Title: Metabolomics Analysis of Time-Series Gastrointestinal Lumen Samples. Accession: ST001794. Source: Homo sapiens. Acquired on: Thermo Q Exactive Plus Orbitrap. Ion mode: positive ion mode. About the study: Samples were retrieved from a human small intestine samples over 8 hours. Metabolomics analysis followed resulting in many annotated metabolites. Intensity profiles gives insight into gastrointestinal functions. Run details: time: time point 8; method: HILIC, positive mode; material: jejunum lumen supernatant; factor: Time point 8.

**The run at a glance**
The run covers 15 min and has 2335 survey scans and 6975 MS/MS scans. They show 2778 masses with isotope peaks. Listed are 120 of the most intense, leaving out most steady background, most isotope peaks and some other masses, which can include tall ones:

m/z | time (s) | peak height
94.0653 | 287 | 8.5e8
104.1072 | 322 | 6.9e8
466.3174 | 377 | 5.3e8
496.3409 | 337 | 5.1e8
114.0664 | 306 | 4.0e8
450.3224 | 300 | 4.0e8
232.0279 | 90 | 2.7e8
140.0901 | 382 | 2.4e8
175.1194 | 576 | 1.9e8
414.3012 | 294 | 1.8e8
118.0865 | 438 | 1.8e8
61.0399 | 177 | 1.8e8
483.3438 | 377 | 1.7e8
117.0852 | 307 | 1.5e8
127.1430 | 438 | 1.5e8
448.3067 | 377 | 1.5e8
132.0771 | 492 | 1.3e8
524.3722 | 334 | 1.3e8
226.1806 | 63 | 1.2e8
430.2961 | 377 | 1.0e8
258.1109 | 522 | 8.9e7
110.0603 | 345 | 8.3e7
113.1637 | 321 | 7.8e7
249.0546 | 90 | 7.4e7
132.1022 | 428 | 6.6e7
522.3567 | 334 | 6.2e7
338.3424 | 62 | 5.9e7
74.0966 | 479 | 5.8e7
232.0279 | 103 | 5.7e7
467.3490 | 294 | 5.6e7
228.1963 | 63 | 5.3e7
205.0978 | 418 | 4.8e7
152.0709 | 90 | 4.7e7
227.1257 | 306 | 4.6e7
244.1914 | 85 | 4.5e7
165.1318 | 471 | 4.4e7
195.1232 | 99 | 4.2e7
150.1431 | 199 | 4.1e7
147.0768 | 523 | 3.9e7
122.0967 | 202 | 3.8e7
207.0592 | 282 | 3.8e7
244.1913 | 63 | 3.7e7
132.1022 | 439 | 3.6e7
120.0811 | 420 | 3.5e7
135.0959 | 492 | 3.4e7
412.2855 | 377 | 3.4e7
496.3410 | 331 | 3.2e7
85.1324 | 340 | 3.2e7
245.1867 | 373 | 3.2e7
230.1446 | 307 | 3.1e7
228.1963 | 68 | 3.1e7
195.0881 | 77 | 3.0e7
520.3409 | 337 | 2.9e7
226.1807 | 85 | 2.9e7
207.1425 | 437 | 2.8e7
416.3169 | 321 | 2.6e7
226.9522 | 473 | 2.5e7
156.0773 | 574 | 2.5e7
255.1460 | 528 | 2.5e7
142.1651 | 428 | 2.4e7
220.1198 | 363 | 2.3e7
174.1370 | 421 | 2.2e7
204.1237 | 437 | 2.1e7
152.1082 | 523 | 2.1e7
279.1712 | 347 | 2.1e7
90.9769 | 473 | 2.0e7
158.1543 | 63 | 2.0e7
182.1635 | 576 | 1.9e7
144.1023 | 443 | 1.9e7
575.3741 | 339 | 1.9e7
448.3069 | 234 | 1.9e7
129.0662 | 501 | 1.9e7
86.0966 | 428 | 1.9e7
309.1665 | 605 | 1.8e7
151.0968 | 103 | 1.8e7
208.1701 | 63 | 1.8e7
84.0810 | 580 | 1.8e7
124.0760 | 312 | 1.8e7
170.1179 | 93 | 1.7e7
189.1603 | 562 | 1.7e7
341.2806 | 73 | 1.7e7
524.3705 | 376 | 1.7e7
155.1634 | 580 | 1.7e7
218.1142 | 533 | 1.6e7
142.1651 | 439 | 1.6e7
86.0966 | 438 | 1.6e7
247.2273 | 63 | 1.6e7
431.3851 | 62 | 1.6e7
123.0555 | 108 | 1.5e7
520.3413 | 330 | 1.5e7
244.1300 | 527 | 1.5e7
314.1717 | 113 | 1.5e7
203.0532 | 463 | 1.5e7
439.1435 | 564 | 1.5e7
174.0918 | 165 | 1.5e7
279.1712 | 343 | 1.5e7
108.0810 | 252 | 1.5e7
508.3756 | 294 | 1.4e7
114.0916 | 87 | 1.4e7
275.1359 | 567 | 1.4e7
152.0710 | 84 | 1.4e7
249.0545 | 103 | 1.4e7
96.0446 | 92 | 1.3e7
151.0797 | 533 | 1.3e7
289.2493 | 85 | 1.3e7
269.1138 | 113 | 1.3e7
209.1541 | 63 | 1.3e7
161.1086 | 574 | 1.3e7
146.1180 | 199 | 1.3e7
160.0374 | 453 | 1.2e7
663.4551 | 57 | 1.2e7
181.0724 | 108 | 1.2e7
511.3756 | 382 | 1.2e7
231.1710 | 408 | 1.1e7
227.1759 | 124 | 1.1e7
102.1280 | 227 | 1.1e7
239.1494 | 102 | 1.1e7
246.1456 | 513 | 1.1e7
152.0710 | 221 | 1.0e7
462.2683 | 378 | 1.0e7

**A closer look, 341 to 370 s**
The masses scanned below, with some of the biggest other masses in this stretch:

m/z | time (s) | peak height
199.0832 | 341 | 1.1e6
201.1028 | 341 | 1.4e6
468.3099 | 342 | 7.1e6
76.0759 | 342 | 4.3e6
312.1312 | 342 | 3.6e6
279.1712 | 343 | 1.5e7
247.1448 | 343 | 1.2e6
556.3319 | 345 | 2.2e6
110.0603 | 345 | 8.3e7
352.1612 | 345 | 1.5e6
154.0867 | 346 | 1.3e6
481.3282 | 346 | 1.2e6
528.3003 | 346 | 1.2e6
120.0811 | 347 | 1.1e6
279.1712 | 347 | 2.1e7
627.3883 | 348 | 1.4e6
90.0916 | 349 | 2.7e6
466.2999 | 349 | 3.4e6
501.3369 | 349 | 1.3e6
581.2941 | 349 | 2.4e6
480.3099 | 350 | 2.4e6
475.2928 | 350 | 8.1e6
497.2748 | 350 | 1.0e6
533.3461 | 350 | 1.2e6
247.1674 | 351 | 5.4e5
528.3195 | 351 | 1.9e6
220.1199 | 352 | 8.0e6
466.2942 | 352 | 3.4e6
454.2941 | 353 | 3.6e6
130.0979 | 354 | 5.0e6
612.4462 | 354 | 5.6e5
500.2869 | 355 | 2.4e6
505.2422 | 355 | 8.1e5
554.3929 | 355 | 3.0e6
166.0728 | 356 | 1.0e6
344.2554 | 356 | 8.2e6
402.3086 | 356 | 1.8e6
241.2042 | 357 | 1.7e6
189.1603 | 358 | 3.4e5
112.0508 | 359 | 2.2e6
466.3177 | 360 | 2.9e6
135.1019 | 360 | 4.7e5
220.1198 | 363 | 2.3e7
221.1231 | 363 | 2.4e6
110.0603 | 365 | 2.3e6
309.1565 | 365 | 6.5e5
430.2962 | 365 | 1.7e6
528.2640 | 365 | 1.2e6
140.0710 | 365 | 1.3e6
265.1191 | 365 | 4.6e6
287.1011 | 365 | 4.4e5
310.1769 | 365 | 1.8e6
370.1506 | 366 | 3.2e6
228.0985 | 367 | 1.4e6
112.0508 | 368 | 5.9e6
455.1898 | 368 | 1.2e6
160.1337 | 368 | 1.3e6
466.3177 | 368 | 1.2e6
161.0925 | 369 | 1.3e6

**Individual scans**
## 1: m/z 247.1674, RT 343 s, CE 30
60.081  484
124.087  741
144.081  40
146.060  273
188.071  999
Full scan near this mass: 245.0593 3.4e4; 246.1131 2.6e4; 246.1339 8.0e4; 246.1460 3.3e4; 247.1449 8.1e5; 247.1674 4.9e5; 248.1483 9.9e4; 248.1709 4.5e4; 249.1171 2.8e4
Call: The ion is C12H19N6+. A better scan would help confirm this. Much of the strong signal is not assigned to this ion. The spectrum may be mixed.

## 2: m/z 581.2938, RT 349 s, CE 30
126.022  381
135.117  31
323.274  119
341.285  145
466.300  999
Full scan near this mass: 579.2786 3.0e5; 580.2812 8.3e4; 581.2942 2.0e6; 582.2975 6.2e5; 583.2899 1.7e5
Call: The ion is C26H49N2O8S2+.

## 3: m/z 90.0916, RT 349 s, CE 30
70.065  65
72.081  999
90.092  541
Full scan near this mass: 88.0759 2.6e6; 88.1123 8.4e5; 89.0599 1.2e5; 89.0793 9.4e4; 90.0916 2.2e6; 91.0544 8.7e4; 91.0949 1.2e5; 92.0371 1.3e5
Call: Likely Dimethylethanolamine, CN(C)CCO (C4H11NO, [M+H]+). Class: Organonitrogen compounds.
Chance of each structure for C4H11NO [M+H]+: Dimethylethanolamine, CN(C)CCO, p=77%; other, p=23%
Peak assignments: 90.092 = C4H12NO+ precursor; 72.081 = C4H10N+ (loss of H2O)

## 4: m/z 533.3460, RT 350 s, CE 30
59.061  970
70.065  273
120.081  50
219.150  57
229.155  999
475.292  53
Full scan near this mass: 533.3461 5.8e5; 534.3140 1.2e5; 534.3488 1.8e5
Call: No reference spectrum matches. Ranked ion formulas (unconfirmed): C27H45N6O5+, score 0.31. Fragments with one fitting formula: 120.081 C8H10N+, 70.065 C4H8N+, 59.061 C2H7N2+.

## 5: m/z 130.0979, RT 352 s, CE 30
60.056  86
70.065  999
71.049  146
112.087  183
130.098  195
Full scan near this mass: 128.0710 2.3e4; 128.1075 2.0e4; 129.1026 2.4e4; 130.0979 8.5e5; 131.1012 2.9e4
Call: Likely formula C5H11N3O ([M+H]+, ion C5H12N3O+).
Chance of each structure for C5H11N3O [M+H]+: 4-guanidinobutanal, N=C(N)NCCCC=O, p=24%; 2-hydroxypyrrolidine-1-carboximidamide, N=C(N)N1CCCC1O, p=15%; other, p=61%
Peak assignments: 130.098 = C5H12N3O+ precursor; 112.087 = C5H10N3+ (loss of H2O); 71.049 = C4H7O+ (loss of CH5N3); 70.065 = C4H8N+ (loss of CH4N2O)

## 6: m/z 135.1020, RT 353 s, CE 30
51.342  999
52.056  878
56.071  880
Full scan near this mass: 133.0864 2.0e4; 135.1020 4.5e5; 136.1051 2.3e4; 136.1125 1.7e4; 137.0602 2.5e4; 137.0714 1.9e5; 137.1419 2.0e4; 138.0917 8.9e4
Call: The ion is C6H15O3+. A better scan would help confirm this. Much of the strong signal is not assigned to this ion.

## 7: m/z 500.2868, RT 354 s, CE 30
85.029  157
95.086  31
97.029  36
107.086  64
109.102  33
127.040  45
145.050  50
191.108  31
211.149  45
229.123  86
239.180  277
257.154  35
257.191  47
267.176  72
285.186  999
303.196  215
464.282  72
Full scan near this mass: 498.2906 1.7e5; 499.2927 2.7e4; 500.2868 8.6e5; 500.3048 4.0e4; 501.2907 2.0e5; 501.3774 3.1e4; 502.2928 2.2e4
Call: Likely formula C25H38O9 ([M+NH4]+, ion C25H42NO9+). Much of the strong signal is not assigned to this ion.

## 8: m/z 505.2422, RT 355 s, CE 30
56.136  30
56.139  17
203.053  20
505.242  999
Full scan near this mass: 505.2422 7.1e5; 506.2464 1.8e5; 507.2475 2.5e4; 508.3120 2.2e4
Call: Elutes with scan 7, and the two masses fit one molecule, C25H38O9, as [M+NH4]+ there and [M+Na]+ here. That would make the ion C25H38NaO9+.

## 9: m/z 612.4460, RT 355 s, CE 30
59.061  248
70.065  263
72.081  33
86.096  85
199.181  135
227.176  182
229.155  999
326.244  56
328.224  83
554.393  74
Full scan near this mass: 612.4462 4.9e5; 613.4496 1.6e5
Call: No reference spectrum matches. No confident formula. Fragments with one fitting formula: 86.096 C5H12N+, 70.065 C4H8N+, 59.061 C2H7N2+.

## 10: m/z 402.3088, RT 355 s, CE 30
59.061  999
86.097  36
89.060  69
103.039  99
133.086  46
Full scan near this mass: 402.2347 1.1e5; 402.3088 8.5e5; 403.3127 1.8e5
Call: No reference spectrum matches. Ranked ion formulas (unconfirmed): C19H40N5O4+, score 0.10. Fragments with one fitting formula: 103.039 C4H7O3+, 89.060 C4H9O2+, 59.061 C2H7N2+.

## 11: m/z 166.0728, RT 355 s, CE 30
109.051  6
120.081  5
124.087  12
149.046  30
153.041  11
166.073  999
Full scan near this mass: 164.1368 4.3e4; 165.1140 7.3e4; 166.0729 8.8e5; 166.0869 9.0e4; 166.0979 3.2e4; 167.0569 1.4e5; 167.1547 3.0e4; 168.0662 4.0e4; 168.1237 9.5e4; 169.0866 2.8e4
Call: Likely siloxane background ion.

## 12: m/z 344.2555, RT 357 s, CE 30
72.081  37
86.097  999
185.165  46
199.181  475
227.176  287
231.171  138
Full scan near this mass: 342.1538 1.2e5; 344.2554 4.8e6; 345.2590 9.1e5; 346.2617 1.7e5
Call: Likely formula C17H33N3O4 ([M+H]+, ion C17H34N3O4+).
Chance of each structure for C17H33N3O4 [M+H]+: Ile-Ile-Val, CCC(C)C(N)C(=O)NC(C(=O)NC(C(=O)O)C(C)C)C(C)CC, p=18%; Leu-Ile-Val, CCC(C)C(NC(=O)C(N)CC(C)C)C(=O)NC(C(=O)O)C(C)C, p=7%; Ile-Leu-Val, CCC(C)C(N)C(=O)NC(CC(C)C)C(=O)NC(C(=O)O)C(C)C, p=7%; Leu-Leu-Val, CC(C)CC(N)C(=O)NC(CC(C)C)C(=O)NC(C(=O)O)C(C)C, p=5%; other, p=63%
Peak assignments: 231.171 = C11H23N2O3+; 227.176 = C12H23N2O2+; 199.181 = C11H23N2O+; 185.165 = C10H21N2O+; 86.097 = C5H12N+

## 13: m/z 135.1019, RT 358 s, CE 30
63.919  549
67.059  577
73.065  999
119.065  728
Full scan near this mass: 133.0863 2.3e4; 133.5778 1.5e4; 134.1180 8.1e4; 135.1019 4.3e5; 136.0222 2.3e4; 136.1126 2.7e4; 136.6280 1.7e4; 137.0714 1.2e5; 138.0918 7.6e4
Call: Likely formula C6H14O3 ([M+H]+, ion C6H15O3+). Much of the strong signal is not assigned to this ion.

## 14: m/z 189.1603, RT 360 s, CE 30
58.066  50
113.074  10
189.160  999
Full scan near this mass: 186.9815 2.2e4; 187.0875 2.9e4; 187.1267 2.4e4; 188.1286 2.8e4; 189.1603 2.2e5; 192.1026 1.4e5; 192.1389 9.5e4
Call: The ion is C9H21N2O2+. A better scan would help confirm this.
Peak assignments: 189.160 = C9H21N2O2+ precursor; 58.066 = C3H8N+

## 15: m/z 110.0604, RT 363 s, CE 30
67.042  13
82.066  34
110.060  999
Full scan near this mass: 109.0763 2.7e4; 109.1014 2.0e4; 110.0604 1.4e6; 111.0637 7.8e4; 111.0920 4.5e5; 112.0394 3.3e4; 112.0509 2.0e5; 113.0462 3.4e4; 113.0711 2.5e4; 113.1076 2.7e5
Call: Likely formula C6H7NO ([M+H]+, ion C6H8NO+).
Chance of each structure for C6H7NO [M+H]+: Cn1cccc1C=O, p=18%; 3-Hydroxy-2-methylpyridine, Cc1ncccc1O, p=7%; 6-Methyl-3-hydroxypyridine, Cc1ccc(O)cn1, p=5%; other, p=70%
Peak assignments: 110.060 = C6H8NO+ precursor; 82.066 = C5H8N+ (loss of CO)

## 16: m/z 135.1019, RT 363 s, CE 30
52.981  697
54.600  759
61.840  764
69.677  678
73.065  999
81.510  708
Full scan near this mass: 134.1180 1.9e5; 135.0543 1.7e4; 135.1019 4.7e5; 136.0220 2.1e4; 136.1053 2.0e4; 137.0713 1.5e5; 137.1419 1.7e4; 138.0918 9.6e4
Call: The ion is C6H15O3+. A better scan would help confirm this. Much of the strong signal is not assigned to this ion.

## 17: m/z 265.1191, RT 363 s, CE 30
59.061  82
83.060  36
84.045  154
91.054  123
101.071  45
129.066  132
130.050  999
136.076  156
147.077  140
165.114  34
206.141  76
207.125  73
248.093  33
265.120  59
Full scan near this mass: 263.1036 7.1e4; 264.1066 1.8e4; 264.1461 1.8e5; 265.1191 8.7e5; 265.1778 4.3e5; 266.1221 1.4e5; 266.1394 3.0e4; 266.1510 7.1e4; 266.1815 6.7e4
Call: Putatively Phenylacetylglutamine (C13H16N2O4, [M+H]+): NC(=O)CCC(NC(=O)Cc1ccccc1)C(=O)O. Compound class: Organic acids and derivatives / Carboxylic acids and derivatives.
Peak assignments: 265.120 = C13H17N2O4+ precursor; 248.093 = C13H14NO4+ (loss of NH3); 147.077 = C5H11N2O3+; 136.076 = C8H10NO+; 130.050 = C5H8NO3+; 129.066 = C5H9N2O2+; 101.071 = C4H9N2O+; 91.054 = C7H7+ benzyl/tropylium; 84.045 = C4H6NO+; 83.060 = C4H7N2+

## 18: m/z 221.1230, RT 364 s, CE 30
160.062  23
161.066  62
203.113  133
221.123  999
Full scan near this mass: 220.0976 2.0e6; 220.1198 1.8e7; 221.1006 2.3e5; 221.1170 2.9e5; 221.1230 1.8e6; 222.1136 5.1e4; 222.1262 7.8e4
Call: The ion is C10H14N5O+. What was isolated is the M+1 isotope of that ion.

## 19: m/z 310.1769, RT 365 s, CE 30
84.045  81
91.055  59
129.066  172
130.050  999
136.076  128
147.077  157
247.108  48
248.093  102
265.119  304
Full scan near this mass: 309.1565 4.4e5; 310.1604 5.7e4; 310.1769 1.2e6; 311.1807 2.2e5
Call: Best ion formula, uncertain: C15H24N3O4+. Class: Carboxylic acids and derivatives.
Peak assignments: 265.119 = C13H17N2O4+ (loss of C2H7N); 247.108 = C13H15N2O3+; 147.077 = C5H11N2O3+; 136.076 = C8H10NO+; 130.050 = C5H8NO3+; 129.066 = C5H9N2O2+; 91.055 = C7H7+; 84.045 = C4H6NO+

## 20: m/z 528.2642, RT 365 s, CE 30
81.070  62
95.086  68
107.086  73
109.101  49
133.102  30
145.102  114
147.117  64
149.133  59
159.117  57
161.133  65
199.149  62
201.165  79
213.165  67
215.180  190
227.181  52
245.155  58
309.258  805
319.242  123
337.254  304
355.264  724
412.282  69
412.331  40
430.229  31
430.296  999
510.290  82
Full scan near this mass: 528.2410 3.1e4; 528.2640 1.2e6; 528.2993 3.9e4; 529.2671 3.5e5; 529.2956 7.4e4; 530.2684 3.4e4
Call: Likely formula C26H41NO8S ([M+H]+, ion C26H42NO8S+). Class: Steroids and steroid derivatives.
Chance of each structure for C26H41NO8S [M+H]+: CC(CCC(=O)NCC(=O)O)C1CCC2C3CCC4CC(OS(=O)(=O)O)CCC4(C)C3CC(=O)C12C (in silico), p=12%; other, p=88%
Peak assignments: 430.296 = C26H40NO4+ (loss of H2O4S); 355.264 = C24H35O2+; 337.254 = C24H33O+; 319.242 = C24H31+; 309.258 = C23H33+; 215.180 = C16H23+; 213.165 = C16H21+; 201.165 = C15H21+; 199.149 = C15H19+; 161.133 = C12H17+; 159.117 = C12H15+; 149.133 = C11H17+; 147.117 = C11H15+; 145.102 = C11H13+; 109.101 = C8H13+; 107.086 = C8H11+; 95.086 = C7H11+; 81.070 = C6H9+

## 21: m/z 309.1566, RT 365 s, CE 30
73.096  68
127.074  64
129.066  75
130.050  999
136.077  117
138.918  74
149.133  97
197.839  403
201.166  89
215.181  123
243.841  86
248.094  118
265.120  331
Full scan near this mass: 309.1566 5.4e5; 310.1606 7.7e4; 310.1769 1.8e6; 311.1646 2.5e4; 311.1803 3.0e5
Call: Best ion formula, uncertain: C14H21N4O4+. Another ion of the same compound would help confirm this.
Peak assignments: 149.133 = C11H17+; 136.077 = C8H10NO+; 130.050 = C5H8NO3+; 129.066 = C5H9N2O2+

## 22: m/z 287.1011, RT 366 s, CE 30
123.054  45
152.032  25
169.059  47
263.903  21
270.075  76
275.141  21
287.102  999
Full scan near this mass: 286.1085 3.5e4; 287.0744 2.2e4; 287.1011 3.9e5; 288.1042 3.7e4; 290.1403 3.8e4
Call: Comes out with scan 17, and together they fit one molecule, C13H16N2O4, as [M+H]+ there and [M+Na]+ here. Best structure, with high confidence: Phenylacetylglutamine, NC(=O)CCC(NC(=O)Cc1ccccc1)C(=O)O (C13H16N2O4, [M+Na]+).

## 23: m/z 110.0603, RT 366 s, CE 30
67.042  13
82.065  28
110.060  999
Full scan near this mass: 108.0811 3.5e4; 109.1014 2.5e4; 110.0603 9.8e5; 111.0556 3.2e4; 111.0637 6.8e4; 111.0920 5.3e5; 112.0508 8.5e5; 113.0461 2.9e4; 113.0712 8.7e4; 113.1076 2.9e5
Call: Likely formula C6H7NO ([M+H]+, ion C6H8NO+).
Chance of each structure for C6H7NO [M+H]+: Cn1cccc1C=O, p=18%; 3-Hydroxy-2-methylpyridine, Cc1ncccc1O, p=7%; 6-Methyl-3-hydroxypyridine, Cc1ccc(O)cn1, p=5%; other, p=70%
Peak assignments: 110.060 = C6H8NO+ precursor; 82.065 = C5H8N+ (loss of CO)

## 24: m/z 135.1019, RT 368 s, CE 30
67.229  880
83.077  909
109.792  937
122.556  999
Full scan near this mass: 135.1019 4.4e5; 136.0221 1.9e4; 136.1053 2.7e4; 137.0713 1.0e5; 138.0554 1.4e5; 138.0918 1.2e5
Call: Best ion formula, uncertain: C6H15O3+. A better scan would help confirm this. Much of the strong signal is not assigned to this ion.

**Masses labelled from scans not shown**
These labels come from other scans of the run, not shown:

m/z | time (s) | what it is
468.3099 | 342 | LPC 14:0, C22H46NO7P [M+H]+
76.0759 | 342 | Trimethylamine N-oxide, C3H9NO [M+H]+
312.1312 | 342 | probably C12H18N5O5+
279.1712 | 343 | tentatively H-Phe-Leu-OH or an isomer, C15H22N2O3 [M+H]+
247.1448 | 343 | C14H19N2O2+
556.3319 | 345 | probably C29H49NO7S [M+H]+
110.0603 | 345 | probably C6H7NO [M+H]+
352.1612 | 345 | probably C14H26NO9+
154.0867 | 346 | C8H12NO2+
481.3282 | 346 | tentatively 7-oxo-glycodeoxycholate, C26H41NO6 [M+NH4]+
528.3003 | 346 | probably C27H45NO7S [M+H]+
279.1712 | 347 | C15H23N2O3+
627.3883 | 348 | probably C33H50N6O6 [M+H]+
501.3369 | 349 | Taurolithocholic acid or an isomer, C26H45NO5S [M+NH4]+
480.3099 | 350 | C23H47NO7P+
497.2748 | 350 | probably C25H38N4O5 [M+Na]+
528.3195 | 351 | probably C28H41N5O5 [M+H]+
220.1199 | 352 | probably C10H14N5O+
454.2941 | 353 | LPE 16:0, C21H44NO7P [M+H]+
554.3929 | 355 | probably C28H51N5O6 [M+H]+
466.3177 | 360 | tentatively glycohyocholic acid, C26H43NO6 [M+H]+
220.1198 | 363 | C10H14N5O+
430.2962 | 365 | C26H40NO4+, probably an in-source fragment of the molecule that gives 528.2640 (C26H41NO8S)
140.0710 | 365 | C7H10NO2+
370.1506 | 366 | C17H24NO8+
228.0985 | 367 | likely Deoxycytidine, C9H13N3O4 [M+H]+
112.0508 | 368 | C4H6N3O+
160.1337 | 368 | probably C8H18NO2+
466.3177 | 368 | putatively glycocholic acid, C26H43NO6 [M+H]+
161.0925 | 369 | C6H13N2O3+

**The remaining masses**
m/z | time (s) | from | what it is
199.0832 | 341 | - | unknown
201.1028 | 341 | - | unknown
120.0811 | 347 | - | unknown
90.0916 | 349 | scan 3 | likely Dimethylethanolamine, C4H11NO [M+H]+
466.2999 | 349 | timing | probably [M+H-H2O]+ of the molecule that gives 501.3369 (Taurolithocholic acid or an isomer)
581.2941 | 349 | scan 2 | probably C26H49N2O8S2+
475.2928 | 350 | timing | probably [M+H]+ of the molecule that gives 497.2748 (C25H38N4O5)
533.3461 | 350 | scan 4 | unknown
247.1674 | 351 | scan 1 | probably C12H19N6+ (the spectrum may be mixed)
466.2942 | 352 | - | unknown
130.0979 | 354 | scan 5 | probably C5H11N3O [M+H]+
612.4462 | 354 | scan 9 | unknown
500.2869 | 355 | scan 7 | probably C25H38O9 [M+NH4]+ (the spectrum may be mixed)
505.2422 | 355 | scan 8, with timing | probably [M+Na]+ of the molecule that gives 500.2869 (C25H38O9)
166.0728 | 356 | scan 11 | probably a siloxane background ion
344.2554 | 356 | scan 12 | probably C17H33N3O4 [M+H]+
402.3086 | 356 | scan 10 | unknown
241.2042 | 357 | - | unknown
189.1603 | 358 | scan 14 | probably C9H21N2O2+
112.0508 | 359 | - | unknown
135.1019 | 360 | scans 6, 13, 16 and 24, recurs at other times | probably C6H14O3 [M+H]+ (the spectrum may be mixed) (perhaps background, or a peak's tail)
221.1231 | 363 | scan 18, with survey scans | probably an isotope peak of 220.1198
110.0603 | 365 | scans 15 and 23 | probably C6H7NO [M+H]+
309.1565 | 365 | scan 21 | tentatively C14H21N4O4+
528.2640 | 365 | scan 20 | probably C26H41NO8S [M+H]+
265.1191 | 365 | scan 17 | putatively Phenylacetylglutamine, C13H16N2O4 [M+H]+
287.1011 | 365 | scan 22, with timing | probably [M+Na]+ of the molecule that gives 265.1191 (putatively Phenylacetylglutamine)
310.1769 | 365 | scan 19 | tentatively C15H24N3O4+
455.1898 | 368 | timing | probably [2M+H]+ of the molecule that gives 228.0985 (likely Deoxycytidine)

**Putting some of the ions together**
- At 349 s, 2 masses probably come from one molecule, Taurolithocholic acid or an isomer (C26H45NO5S): 501.3369 [M+NH4]+ and 466.2999 [M+H-H2O]+.
- At 350 s, 2 masses probably come from one molecule, C25H38N4O5: 497.2748 [M+Na]+ and 475.2928 [M+H]+.
- At 355 s, 2 masses probably come from one molecule, C25H38O9: 500.2869 [M+NH4]+ and 505.2422 [M+Na]+.
- At 365 s, 2 masses probably come from one molecule, C26H41NO8S: 528.2640 [M+H]+ and 430.2962 fragment.
- At 365 s, 2 masses probably come from one molecule, putatively Phenylacetylglutamine (C13H16N2O4): 265.1191 [M+H]+ and 287.1011 [M+Na]+.
- At 367 s, 2 masses probably come from one molecule, likely Deoxycytidine (C9H13N3O4): 228.0985 [M+H]+ and 455.1898 [2M+H]+.